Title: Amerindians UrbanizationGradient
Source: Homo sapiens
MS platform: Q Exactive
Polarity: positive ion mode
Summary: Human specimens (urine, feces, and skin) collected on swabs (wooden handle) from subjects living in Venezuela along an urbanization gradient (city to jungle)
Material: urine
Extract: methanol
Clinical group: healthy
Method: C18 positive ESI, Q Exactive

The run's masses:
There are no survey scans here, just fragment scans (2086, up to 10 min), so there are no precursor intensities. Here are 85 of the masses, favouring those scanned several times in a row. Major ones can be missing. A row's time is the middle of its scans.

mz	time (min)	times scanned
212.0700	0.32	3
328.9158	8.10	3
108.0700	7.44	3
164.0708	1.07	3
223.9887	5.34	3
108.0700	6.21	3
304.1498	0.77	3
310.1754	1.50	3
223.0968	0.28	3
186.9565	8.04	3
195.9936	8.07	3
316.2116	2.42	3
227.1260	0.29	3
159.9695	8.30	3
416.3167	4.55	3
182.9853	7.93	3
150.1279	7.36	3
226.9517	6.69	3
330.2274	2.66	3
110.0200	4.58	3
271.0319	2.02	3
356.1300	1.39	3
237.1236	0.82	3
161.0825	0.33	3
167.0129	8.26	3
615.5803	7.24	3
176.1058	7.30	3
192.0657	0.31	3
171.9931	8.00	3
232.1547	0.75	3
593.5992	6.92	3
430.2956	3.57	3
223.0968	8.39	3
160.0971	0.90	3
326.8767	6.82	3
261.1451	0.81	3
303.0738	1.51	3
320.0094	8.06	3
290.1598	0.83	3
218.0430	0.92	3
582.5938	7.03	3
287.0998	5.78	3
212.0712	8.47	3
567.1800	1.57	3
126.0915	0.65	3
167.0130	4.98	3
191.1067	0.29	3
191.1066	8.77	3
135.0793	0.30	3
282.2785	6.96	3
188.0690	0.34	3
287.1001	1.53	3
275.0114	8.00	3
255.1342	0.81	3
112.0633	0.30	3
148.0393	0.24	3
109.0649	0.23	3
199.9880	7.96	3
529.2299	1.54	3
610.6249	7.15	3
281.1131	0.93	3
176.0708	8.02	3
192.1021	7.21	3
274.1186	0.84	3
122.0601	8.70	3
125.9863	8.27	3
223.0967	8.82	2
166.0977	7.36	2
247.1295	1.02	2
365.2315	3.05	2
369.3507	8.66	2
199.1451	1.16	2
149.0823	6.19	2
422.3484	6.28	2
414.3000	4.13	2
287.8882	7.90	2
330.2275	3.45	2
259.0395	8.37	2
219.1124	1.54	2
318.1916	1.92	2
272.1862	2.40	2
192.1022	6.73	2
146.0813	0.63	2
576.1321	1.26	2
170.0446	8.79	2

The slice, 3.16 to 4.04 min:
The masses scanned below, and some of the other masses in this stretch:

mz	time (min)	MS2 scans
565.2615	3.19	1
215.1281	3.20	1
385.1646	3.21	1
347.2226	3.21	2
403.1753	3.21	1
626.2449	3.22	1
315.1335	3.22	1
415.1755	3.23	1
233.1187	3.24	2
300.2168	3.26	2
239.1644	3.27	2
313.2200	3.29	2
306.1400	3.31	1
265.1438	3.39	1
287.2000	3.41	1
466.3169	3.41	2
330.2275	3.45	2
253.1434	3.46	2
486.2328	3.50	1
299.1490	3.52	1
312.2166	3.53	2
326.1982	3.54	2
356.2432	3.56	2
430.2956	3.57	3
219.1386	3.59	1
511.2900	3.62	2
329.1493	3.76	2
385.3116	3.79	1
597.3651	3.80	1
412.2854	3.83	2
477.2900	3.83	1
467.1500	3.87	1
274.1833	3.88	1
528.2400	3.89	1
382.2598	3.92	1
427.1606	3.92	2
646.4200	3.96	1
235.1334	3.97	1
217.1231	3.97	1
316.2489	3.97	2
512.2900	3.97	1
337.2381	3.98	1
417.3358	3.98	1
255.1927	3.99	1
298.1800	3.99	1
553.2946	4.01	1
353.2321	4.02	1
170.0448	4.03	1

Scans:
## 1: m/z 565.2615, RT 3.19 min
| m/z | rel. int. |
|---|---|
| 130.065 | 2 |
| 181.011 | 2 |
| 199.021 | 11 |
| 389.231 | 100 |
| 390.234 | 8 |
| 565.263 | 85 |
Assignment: Likely formula C27H42O11 ([M+Na]+, ion C27H42NaO11+). Class: Steroids and steroid derivatives.
Possible structures for C27H42O11 [M+Na]+ (probability): Cortolone-3-glucuronide, CC12CC(OC3OC(C(=O)O)C(O)C(O)C3O)CCC1CCC1C2C(=O)CC2(C)C1CCC2(O)C(O)CO 21%; CC12CCC(O)CC1CCC1C2C(O)CC2(C)C1CCC2(O)C(=O)COC1OC(C(=O)O)C(O)C(O)C1O 11%; CC12CCC(OC3OC(C(=O)O)C(O)C(O)C3O)CC1CCC1C2C(O)CC2(C)C1CCC2(O)C(=O)CO 8%; CC12CC(=O)C(OC3OC(C(=O)O)C(O)C(O)C3O)CC1CCC1C2C(O)CC2(C)C1CCC2(O)CCO 5%; other 55%
Fragment ions: 565.263 C27H42NaO11+ (precursor); 389.231 C21H34NaO5+; 199.021 C6H8NaO6+

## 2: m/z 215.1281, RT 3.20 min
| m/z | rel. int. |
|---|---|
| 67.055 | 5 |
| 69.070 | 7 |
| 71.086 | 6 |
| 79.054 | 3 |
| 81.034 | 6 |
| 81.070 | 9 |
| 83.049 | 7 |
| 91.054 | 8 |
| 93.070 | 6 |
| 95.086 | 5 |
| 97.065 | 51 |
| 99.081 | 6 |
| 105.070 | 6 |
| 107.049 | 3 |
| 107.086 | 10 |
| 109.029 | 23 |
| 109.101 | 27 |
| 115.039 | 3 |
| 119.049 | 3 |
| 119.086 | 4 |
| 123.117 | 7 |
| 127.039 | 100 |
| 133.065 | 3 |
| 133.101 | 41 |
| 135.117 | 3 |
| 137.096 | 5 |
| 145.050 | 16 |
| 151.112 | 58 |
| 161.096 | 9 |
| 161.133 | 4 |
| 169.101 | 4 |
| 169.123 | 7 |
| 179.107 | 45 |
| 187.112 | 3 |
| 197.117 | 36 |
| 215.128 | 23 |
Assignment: Likely formula C11H18O4 ([M+H]+, ion C11H19O4+).
Fragment ions: 215.128 C11H19O4+ (precursor); 197.117 C11H17O3+; 179.107 C11H15O2+; 169.123 C10H17O2+; 161.096 C11H13O+; 151.112 C10H15O+; 145.050 C6H9O4+; 137.096 C9H13O+; 133.101 C10H13+; 127.039 C6H7O3+; 123.117 C9H15+; 119.086 C9H11+; 109.101 C8H13+; 109.029 C6H5O2+; 107.086 C8H11+; 105.070 C8H9+; 99.081 C6H11O+; 97.065 C6H9O+; 95.086 C7H11+; 93.070 C7H9+; 91.054 C7H7+; 83.049 C5H7O+; 81.070 C6H9+; 81.034 C5H5O+; 71.086 C5H11+; 69.070 C5H9+; 67.055 C5H7+

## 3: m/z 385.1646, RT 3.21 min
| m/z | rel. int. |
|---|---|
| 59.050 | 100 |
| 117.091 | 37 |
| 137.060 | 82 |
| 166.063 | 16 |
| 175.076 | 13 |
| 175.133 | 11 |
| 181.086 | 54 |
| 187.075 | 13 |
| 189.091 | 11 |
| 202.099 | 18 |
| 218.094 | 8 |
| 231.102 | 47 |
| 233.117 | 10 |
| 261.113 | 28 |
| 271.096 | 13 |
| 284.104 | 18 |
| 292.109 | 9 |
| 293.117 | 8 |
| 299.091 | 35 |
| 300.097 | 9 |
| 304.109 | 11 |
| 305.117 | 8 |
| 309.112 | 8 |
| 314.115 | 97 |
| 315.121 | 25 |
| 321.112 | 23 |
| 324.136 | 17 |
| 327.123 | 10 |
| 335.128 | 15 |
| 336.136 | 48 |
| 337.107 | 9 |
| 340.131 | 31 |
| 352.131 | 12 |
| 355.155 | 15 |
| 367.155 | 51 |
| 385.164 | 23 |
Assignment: Composition C22H25O6+; not identified further.
Fragment ions: 385.164 C22H25O6+ (precursor); 367.155 C22H23O5+; 355.155 C21H23O5+; 352.131 C21H20O5+•; 340.131 C20H20O5+•; 337.107 C20H17O5+; 336.136 C21H20O4+•; 335.128 C21H19O4+; 327.123 C19H19O5+; 324.136 C20H20O4+•; 321.112 C20H17O4+; 314.115 C18H18O5+•; 309.112 C19H17O4+; 305.117 C20H17O3+; 304.109 C20H16O3+•; 299.091 C17H15O5+; 293.117 C19H17O3+; 284.104 C17H16O4+•; 271.096 C16H15O4+; 261.113 C15H17O4+; 233.117 C14H17O3+; 231.102 C14H15O3+; 202.099 C13H14O2+•; 189.091 C12H13O2+; 187.075 C12H11O2+; 181.086 C10H13O3+; 175.076 C11H11O2+; 166.063 C9H10O3+•; 137.060 C8H9O2+; 117.091 C6H13O2+; 59.050 C3H7O+

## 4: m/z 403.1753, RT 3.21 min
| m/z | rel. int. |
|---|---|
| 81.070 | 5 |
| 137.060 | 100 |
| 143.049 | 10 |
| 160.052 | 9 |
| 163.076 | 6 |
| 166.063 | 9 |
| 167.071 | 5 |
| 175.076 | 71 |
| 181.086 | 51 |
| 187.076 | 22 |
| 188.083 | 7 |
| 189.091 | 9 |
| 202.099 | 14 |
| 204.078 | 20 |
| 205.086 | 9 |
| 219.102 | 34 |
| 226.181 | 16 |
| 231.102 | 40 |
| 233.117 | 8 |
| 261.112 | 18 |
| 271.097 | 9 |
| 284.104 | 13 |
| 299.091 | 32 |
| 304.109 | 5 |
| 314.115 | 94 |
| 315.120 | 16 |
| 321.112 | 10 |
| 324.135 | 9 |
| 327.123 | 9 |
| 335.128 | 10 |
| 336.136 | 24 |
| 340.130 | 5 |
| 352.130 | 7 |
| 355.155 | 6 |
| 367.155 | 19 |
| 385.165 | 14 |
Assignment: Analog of aschantin (COc1cc(C2OCC3C(c4ccc5c(c4)OCO5)OCC23)cc(OC)c1OC); mass difference +2.0157, +H2. (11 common, 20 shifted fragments) Formula C22H26O7, [M+H]+. Suggests two more hydrogens (a reduced form). The scaffold is a hypothesis.
Fragment ions: 385.165 C22H25O6+; 367.155 C22H23O5+; 355.155 C21H23O5+; 336.136 C21H20O4+•; 335.128 C21H19O4+; 327.123 C19H19O5+; 321.112 C20H17O4+; 314.115 C18H18O5+•; 299.091 C17H15O5+; 284.104 C17H16O4+•; 261.112 C15H17O4+; 233.117 C14H17O3+; 231.102 C14H15O3+; 219.102 C13H15O3+; 205.086 C12H13O3+; 204.078 C12H12O3+•; 202.099 C13H14O2+•; 189.091 C12H13O2+; 187.076 C12H11O2+; 181.086 C10H13O3+; 175.076 C11H11O2+; 163.076 C10H11O2+; 143.049 C10H7O+; 137.060 C8H9O2+

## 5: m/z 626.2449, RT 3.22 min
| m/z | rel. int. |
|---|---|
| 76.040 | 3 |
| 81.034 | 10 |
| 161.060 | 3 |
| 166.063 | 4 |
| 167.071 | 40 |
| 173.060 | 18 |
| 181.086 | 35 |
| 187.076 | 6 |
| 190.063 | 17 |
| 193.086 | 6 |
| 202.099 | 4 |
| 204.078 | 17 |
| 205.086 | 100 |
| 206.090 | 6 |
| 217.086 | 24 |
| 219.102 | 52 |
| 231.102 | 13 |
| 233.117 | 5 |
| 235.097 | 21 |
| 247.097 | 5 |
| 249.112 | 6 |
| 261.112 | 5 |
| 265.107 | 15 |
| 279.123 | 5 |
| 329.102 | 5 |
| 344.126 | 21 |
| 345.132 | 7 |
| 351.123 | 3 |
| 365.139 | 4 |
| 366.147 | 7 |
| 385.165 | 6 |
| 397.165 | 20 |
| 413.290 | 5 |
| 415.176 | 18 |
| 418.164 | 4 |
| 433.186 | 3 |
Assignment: Likely formula C29H36O14 ([M+NH4]+, ion C29H40NO14+). Class: Lignan glycosides.
Fragment ions: 415.176 C23H27O7+; 397.165 C23H25O6+; 385.165 C22H25O6+; 344.126 C19H20O6+•; 329.102 C18H17O6+; 279.123 C15H19O5+; 265.107 C14H17O5+; 261.112 C15H17O4+; 249.112 C14H17O4+; 247.097 C14H15O4+; 235.097 C13H15O4+; 233.117 C14H17O3+; 231.102 C14H15O3+; 219.102 C13H15O3+; 217.086 C13H13O3+; 205.086 C12H13O3+; 204.078 C12H12O3+•; 193.086 C11H13O3+; 190.063 C11H10O3+•; 187.076 C12H11O2+; 181.086 C10H13O3+; 173.060 C11H9O2+; 167.071 C9H11O3+; 81.034 C5H5O+

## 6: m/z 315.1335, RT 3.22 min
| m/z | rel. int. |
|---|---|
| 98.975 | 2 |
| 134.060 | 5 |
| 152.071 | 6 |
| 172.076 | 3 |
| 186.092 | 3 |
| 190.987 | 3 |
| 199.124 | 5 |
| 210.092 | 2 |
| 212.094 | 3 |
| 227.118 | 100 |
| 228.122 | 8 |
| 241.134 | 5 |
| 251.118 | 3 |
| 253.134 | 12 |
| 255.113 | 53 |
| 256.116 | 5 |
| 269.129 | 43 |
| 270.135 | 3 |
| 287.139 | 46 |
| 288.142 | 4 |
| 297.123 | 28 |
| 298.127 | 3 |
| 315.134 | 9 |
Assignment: Likely formula C17H18N2O4 ([M+H]+, ion C17H19N2O4+).
Possible structures for C17H18N2O4 [M+H]+ (probability): C=CC1=C(C)C(=O)NC1=Cc1[nH]c(C=O)c(CCC(=O)O)c1C 27%; C=CC1=C(C)C(=Cc2[nH]c(C=O)c(CCC(=O)O)c2C)NC1=O 6%; other 67%
Fragment ions: 315.134 C17H19N2O4+ (precursor); 297.123 C17H17N2O3+; 287.139 C16H19N2O3+; 269.129 C16H17N2O2+; 255.113 C15H15N2O2+; 253.134 C16H17N2O+; 241.134 C15H17N2O+; 227.118 C14H15N2O+; 199.124 C13H15N2+; 152.071 C8H10NO2+; 134.060 C8H8NO+

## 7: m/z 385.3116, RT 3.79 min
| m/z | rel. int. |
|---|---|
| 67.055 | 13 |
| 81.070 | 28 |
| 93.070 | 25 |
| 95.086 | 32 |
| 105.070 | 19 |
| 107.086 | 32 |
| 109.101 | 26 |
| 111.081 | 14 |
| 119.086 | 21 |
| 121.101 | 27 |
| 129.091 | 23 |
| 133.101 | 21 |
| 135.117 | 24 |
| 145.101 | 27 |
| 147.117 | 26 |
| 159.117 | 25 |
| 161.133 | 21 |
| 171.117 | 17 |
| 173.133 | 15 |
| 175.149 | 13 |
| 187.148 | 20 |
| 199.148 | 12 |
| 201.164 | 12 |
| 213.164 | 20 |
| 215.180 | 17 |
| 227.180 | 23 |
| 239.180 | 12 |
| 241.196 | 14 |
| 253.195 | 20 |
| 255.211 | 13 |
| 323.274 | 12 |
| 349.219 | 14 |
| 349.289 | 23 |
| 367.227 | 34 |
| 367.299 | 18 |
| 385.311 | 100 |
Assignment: Composition C26H41O2+; not identified further. Class: Steroids and steroid derivatives.
Fragment ions: 385.311 C26H41O2+ (precursor); 367.299 C26H39O+; 349.289 C26H37+; 323.274 C24H35+; 255.211 C19H27+; 253.195 C19H25+; 241.196 C18H25+; 239.180 C18H23+; 227.180 C17H23+; 215.180 C16H23+; 213.164 C16H21+; 201.164 C15H21+; 199.148 C15H19+; 187.148 C14H19+; 175.149 C13H19+; 173.133 C13H17+; 171.117 C13H15+; 161.133 C12H17+; 159.117 C12H15+; 147.117 C11H15+; 145.101 C11H13+; 135.117 C10H15+; 133.101 C10H13+; 129.091 C7H13O2+; 121.101 C9H13+; 119.086 C9H11+; 111.081 C7H11O+; 109.101 C8H13+; 107.086 C8H11+; 105.070 C8H9+; 95.086 C7H11+; 93.070 C7H9+; 81.070 C6H9+; 67.055 C5H7+

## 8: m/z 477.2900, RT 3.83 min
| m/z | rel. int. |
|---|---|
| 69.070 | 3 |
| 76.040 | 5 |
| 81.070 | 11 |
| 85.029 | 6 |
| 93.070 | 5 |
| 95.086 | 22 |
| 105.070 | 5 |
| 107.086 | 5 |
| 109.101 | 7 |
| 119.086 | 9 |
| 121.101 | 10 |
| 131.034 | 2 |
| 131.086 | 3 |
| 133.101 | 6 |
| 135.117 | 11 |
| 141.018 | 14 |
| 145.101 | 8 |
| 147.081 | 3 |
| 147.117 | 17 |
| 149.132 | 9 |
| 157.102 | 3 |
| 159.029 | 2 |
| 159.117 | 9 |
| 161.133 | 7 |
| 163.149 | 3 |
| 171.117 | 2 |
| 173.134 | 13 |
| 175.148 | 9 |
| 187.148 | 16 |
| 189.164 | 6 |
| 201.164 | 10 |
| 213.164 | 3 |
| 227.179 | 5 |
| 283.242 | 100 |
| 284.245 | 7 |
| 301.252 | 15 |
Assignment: By mass alone: 173.134 C13H17+, 161.133 C12H17+, 159.117 C12H15+, 149.132 C11H17+, 147.117 C11H15+, 145.101 C11H13+, 135.117 C10H15+, 133.101 C10H13+, 121.101 C9H13+, 119.086 C9H11+, 109.101 C8H13+, 107.086 C8H11+, 95.086 C7H11+, 85.029 C4H5O2+, 81.070 C6H9+, 76.040 C2H6NO2+.

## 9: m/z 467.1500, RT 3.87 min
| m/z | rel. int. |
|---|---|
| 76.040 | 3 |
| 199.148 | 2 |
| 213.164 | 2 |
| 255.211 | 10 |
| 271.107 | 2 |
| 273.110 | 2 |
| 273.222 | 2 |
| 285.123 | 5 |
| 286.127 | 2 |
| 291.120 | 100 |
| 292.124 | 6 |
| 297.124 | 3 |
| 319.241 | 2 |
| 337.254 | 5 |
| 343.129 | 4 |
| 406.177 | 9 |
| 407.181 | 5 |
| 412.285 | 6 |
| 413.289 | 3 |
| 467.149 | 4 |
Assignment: Likely formula C20H28O11 ([M+Na]+, ion C20H28NaO11+).
Possible structures for C20H28O11 [M+Na]+ (probability): CC12CCC(C(=O)OC3OC(C(=O)O)C(O)C(O)C3O)C(CCC(=O)O)C1CCC2=O 23%; other 77%
Fragment ions: 467.149 C20H28NaO11+ (precursor); 291.120 C14H20NaO5+

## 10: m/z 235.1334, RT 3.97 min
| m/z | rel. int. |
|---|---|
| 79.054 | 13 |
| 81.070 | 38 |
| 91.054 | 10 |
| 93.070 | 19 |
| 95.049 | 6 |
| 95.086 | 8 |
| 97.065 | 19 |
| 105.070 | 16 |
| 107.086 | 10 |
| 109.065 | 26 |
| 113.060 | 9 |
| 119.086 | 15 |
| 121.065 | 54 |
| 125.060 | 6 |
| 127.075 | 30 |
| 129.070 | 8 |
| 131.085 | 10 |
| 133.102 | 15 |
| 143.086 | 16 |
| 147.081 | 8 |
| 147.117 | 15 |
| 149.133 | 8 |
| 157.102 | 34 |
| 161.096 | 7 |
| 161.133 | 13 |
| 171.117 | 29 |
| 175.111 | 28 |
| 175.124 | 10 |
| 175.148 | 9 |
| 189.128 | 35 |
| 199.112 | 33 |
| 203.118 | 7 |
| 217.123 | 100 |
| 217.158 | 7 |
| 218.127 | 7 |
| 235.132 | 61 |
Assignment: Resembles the [M+H]+ spectrum of Damsin (C=C1C(=O)OC2C1CCC(C)C1CCC(=O)C12C, m/z 249.1485); the precursor differs by -CH2. 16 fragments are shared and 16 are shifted. Ion C14H19O3+, neutral C14H18O3. The scaffold is a hypothesis.
Fragment ions: 235.132 C14H19O3+ (precursor); 217.123 C14H17O2+; 199.112 C14H15O+; 189.128 C13H17O+; 175.111 C12H15O+; 171.117 C13H15+; 161.133 C12H17+; 161.096 C11H13O+; 157.102 C12H13+; 147.117 C11H15+; 147.081 C10H11O+; 143.086 C11H11+; 133.102 C10H13+; 131.085 C10H11+; 129.070 C10H9+; 121.065 C8H9O+; 119.086 C9H11+; 109.065 C7H9O+; 107.086 C8H11+; 105.070 C8H9+; 97.065 C6H9O+; 95.086 C7H11+; 95.049 C6H7O+; 93.070 C7H9+; 91.054 C7H7+; 81.070 C6H9+; 79.054 C6H7+

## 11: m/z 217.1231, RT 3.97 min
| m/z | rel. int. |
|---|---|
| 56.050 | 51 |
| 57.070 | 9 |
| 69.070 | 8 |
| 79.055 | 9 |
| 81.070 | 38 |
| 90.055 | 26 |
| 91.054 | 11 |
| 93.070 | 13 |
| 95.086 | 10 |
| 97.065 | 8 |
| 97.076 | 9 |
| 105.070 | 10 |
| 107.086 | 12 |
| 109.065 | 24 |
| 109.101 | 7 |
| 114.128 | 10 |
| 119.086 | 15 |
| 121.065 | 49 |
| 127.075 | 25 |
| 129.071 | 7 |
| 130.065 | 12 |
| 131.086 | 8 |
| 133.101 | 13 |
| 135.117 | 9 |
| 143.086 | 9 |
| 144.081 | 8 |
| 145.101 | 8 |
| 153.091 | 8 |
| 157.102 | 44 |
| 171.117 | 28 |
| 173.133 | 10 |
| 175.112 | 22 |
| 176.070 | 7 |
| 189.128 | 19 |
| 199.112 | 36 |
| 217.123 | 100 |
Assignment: Elutes with scan 10, and together they fit one molecule, C14H18O3, as [M+H]+ there and [M+H-H2O]+ here. The ion is then C14H17O2+.
Fragment ions: 217.123 C14H17O2+ (precursor); 199.112 C14H15O+; 189.128 C13H17O+; 175.112 C12H15O+; 173.133 C13H17+; 171.117 C13H15+; 157.102 C12H13+; 153.091 C9H13O2+; 145.101 C11H13+; 143.086 C11H11+; 135.117 C10H15+; 133.101 C10H13+; 131.086 C10H11+; 129.071 C10H9+; 127.075 C7H11O2+; 121.065 C8H9O+; 119.086 C9H11+; 109.101 C8H13+; 109.065 C7H9O+; 107.086 C8H11+; 105.070 C8H9+; 97.065 C6H9O+; 95.086 C7H11+; 93.070 C7H9+; 91.054 C7H7+; 81.070 C6H9+; 79.055 C6H7+; 69.070 C5H9+; 57.070 C4H9+

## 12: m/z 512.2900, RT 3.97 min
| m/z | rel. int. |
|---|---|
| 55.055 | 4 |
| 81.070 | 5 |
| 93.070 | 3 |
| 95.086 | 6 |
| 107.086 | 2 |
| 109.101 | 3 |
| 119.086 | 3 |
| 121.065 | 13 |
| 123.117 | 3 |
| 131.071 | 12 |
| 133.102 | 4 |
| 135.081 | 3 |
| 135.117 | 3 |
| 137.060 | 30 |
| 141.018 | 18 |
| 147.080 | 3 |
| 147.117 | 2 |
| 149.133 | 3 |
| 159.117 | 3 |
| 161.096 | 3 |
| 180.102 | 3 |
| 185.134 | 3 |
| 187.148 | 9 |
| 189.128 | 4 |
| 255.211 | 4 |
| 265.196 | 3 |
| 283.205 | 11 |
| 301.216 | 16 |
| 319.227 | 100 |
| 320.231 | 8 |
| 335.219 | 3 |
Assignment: By mass alone: 95.086 C7H11+, 81.070 C6H9+.

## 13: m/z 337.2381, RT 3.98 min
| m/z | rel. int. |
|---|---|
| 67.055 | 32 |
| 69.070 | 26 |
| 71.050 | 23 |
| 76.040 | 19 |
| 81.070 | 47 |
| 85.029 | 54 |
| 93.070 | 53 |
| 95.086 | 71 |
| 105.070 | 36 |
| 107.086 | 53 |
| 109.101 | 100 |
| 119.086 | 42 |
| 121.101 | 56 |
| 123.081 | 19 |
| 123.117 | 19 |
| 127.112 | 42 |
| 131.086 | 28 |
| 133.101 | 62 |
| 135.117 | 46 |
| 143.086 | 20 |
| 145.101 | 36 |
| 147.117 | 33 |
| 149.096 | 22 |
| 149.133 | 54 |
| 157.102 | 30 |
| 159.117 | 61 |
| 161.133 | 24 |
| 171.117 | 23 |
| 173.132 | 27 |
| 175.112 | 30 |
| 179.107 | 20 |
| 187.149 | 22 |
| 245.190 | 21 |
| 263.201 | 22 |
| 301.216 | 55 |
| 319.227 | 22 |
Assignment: Composition C20H33O4+; not identified further.
Fragment ions: 319.227 C20H31O3+; 301.216 C20H29O2+; 263.201 C17H27O2+; 245.190 C17H25O+; 187.149 C14H19+; 179.107 C11H15O2+; 175.112 C12H15O+; 173.132 C13H17+; 171.117 C13H15+; 161.133 C12H17+; 159.117 C12H15+; 157.102 C12H13+; 149.133 C11H17+; 149.096 C10H13O+; 147.117 C11H15+; 145.101 C11H13+; 143.086 C11H11+; 135.117 C10H15+; 133.101 C10H13+; 131.086 C10H11+; 127.112 C8H15O+; 123.117 C9H15+; 123.081 C8H11O+; 121.101 C9H13+; 119.086 C9H11+; 109.101 C8H13+; 107.086 C8H11+; 105.070 C8H9+; 95.086 C7H11+; 93.070 C7H9+; 85.029 C4H5O2+; 81.070 C6H9+; 71.050 C4H7O+; 69.070 C5H9+; 67.055 C5H7+

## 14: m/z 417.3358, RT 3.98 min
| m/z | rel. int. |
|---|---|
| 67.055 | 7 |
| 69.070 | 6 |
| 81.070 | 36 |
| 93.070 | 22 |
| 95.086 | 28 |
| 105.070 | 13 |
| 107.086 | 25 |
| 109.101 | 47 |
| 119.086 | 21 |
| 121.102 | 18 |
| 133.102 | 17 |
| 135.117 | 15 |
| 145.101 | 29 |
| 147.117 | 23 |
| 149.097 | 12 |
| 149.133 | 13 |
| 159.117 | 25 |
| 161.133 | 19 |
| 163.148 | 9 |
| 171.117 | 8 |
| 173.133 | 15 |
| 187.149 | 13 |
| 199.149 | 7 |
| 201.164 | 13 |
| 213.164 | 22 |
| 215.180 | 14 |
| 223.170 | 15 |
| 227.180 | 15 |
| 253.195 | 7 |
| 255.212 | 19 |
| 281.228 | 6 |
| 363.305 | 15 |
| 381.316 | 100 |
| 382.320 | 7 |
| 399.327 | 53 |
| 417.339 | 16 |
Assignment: Composition C27H45O3+; not identified further. Class: Steroids and steroid derivatives.
Fragment ions: 417.339 C27H45O3+ (precursor); 399.327 C27H43O2+; 381.316 C27H41O+; 363.305 C27H39+; 255.212 C19H27+; 227.180 C17H23+; 223.170 C14H23O2+; 215.180 C16H23+; 213.164 C16H21+; 201.164 C15H21+; 199.149 C15H19+; 187.149 C14H19+; 173.133 C13H17+; 171.117 C13H15+; 163.148 C12H19+; 161.133 C12H17+; 159.117 C12H15+; 149.133 C11H17+; 149.097 C10H13O+; 147.117 C11H15+; 145.101 C11H13+; 135.117 C10H15+; 133.102 C10H13+; 121.102 C9H13+; 119.086 C9H11+; 109.101 C8H13+; 107.086 C8H11+; 105.070 C8H9+; 95.086 C7H11+; 93.070 C7H9+; 81.070 C6H9+; 69.070 C5H9+; 67.055 C5H7+

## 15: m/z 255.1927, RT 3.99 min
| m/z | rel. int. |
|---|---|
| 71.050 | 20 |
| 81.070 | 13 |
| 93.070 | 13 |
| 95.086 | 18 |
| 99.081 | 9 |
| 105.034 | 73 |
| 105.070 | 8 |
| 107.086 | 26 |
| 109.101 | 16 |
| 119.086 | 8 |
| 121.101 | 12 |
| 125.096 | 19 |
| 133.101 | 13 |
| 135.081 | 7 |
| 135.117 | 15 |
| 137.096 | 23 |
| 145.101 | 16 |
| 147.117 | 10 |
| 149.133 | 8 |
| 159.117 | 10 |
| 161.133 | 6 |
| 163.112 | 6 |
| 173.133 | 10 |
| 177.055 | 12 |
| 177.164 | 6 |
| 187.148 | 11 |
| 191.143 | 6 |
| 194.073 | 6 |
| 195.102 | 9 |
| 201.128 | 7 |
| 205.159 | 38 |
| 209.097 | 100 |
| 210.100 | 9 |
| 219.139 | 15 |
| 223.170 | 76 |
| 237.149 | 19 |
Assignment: No confident match or formula.

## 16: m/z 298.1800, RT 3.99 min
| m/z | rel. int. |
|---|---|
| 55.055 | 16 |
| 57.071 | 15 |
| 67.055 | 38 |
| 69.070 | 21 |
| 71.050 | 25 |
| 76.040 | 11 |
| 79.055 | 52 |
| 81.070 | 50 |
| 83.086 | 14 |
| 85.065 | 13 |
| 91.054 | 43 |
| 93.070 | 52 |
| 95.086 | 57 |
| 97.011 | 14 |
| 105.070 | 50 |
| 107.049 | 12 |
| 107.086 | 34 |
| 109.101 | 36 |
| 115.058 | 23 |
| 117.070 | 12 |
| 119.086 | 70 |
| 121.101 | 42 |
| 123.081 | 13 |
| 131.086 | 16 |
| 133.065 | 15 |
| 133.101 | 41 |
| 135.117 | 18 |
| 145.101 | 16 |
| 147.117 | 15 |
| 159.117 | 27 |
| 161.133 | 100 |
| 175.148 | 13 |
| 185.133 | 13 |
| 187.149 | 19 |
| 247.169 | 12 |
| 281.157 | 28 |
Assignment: Precursor ion composition C19H24NO2+; no structure assigned.
Fragment ions: 187.149 C14H19+; 185.133 C14H17+; 175.148 C13H19+; 161.133 C12H17+; 159.117 C12H15+; 147.117 C11H15+; 145.101 C11H13+; 135.117 C10H15+; 133.101 C10H13+; 133.065 C9H9O+; 131.086 C10H11+; 123.081 C8H11O+; 121.101 C9H13+; 119.086 C9H11+; 117.070 C9H9+; 109.101 C8H13+; 107.086 C8H11+; 107.049 C7H7O+; 105.070 C8H9+; 95.086 C7H11+; 93.070 C7H9+; 91.054 C7H7+; 85.065 C5H9O+; 83.086 C6H11+; 81.070 C6H9+; 79.055 C6H7+; 76.040 C2H6NO2+; 71.050 C4H7O+; 69.070 C5H9+; 67.055 C5H7+; 57.071 C4H9+; 55.055 C4H7+

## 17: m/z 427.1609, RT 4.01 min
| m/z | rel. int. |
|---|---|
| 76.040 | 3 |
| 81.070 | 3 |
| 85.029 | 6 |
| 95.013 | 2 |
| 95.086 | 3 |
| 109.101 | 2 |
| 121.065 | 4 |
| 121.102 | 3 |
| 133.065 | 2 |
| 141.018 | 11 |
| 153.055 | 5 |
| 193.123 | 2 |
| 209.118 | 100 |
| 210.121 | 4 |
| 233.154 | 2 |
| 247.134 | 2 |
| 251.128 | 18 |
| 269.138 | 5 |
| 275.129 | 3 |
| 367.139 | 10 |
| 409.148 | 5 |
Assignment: Composition C20H27O10+; not identified further.
Fragment ions: 409.148 C20H25O9+; 367.139 C18H23O8+; 269.138 C14H21O5+; 251.128 C14H19O4+; 209.118 C12H17O3+; 153.055 C8H9O3+; 141.018 C6H5O4+; 121.065 C8H9O+; 85.029 C4H5O2+

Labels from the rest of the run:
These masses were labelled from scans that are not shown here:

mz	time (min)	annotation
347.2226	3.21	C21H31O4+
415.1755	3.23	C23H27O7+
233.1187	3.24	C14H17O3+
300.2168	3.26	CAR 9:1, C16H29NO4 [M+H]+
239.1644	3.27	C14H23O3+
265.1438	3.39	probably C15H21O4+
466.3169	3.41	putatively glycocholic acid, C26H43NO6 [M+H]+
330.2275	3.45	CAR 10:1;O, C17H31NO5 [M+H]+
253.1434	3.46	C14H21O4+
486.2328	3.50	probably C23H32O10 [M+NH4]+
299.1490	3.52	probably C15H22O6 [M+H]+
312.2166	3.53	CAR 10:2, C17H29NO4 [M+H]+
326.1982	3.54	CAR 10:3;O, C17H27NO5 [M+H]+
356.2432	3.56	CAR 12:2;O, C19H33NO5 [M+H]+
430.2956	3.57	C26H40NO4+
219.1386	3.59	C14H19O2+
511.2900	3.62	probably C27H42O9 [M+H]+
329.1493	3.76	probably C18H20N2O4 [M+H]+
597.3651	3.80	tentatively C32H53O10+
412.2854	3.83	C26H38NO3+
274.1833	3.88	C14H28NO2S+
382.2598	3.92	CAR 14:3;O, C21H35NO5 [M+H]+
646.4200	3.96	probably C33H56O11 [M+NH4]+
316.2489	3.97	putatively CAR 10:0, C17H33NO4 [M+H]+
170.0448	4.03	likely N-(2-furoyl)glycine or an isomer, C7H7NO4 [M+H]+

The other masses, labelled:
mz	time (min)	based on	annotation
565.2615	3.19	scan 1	probably C27H42O11 [M+Na]+
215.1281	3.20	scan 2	probably C11H18O4 [M+H]+
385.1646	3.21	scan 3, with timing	probably [M+H-H2O]+ of the molecule that gives 403.1753 (C22H26O7)
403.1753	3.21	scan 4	probably C22H26O7 [M+H]+
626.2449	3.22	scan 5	probably C29H36O14 [M+NH4]+
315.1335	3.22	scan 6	probably C17H18N2O4 [M+H]+
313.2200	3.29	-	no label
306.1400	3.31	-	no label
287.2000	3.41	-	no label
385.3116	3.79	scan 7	C26H41O2+
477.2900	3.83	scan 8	no label
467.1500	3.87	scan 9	probably C20H28O11 [M+Na]+
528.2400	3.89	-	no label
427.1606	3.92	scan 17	C20H27O10+
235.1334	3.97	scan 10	probably C14H18O3 [M+H]+
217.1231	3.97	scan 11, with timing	probably [M+H-H2O]+ of the molecule that gives 235.1334 (C14H18O3)
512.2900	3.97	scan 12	no label
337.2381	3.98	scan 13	C20H33O4+
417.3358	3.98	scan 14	C27H45O3+
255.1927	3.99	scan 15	no label
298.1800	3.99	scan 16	C19H24NO2+
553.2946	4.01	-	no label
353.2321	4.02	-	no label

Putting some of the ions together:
- At 3.21 min, 2 masses probably come from one molecule, C22H26O7: 403.1753 [M+H]+ and 385.1646 [M+H-H2O]+.
- At 3.97 min, 2 masses probably come from one molecule, C14H18O3: 235.1334 [M+H]+ and 217.1231 [M+H-H2O]+.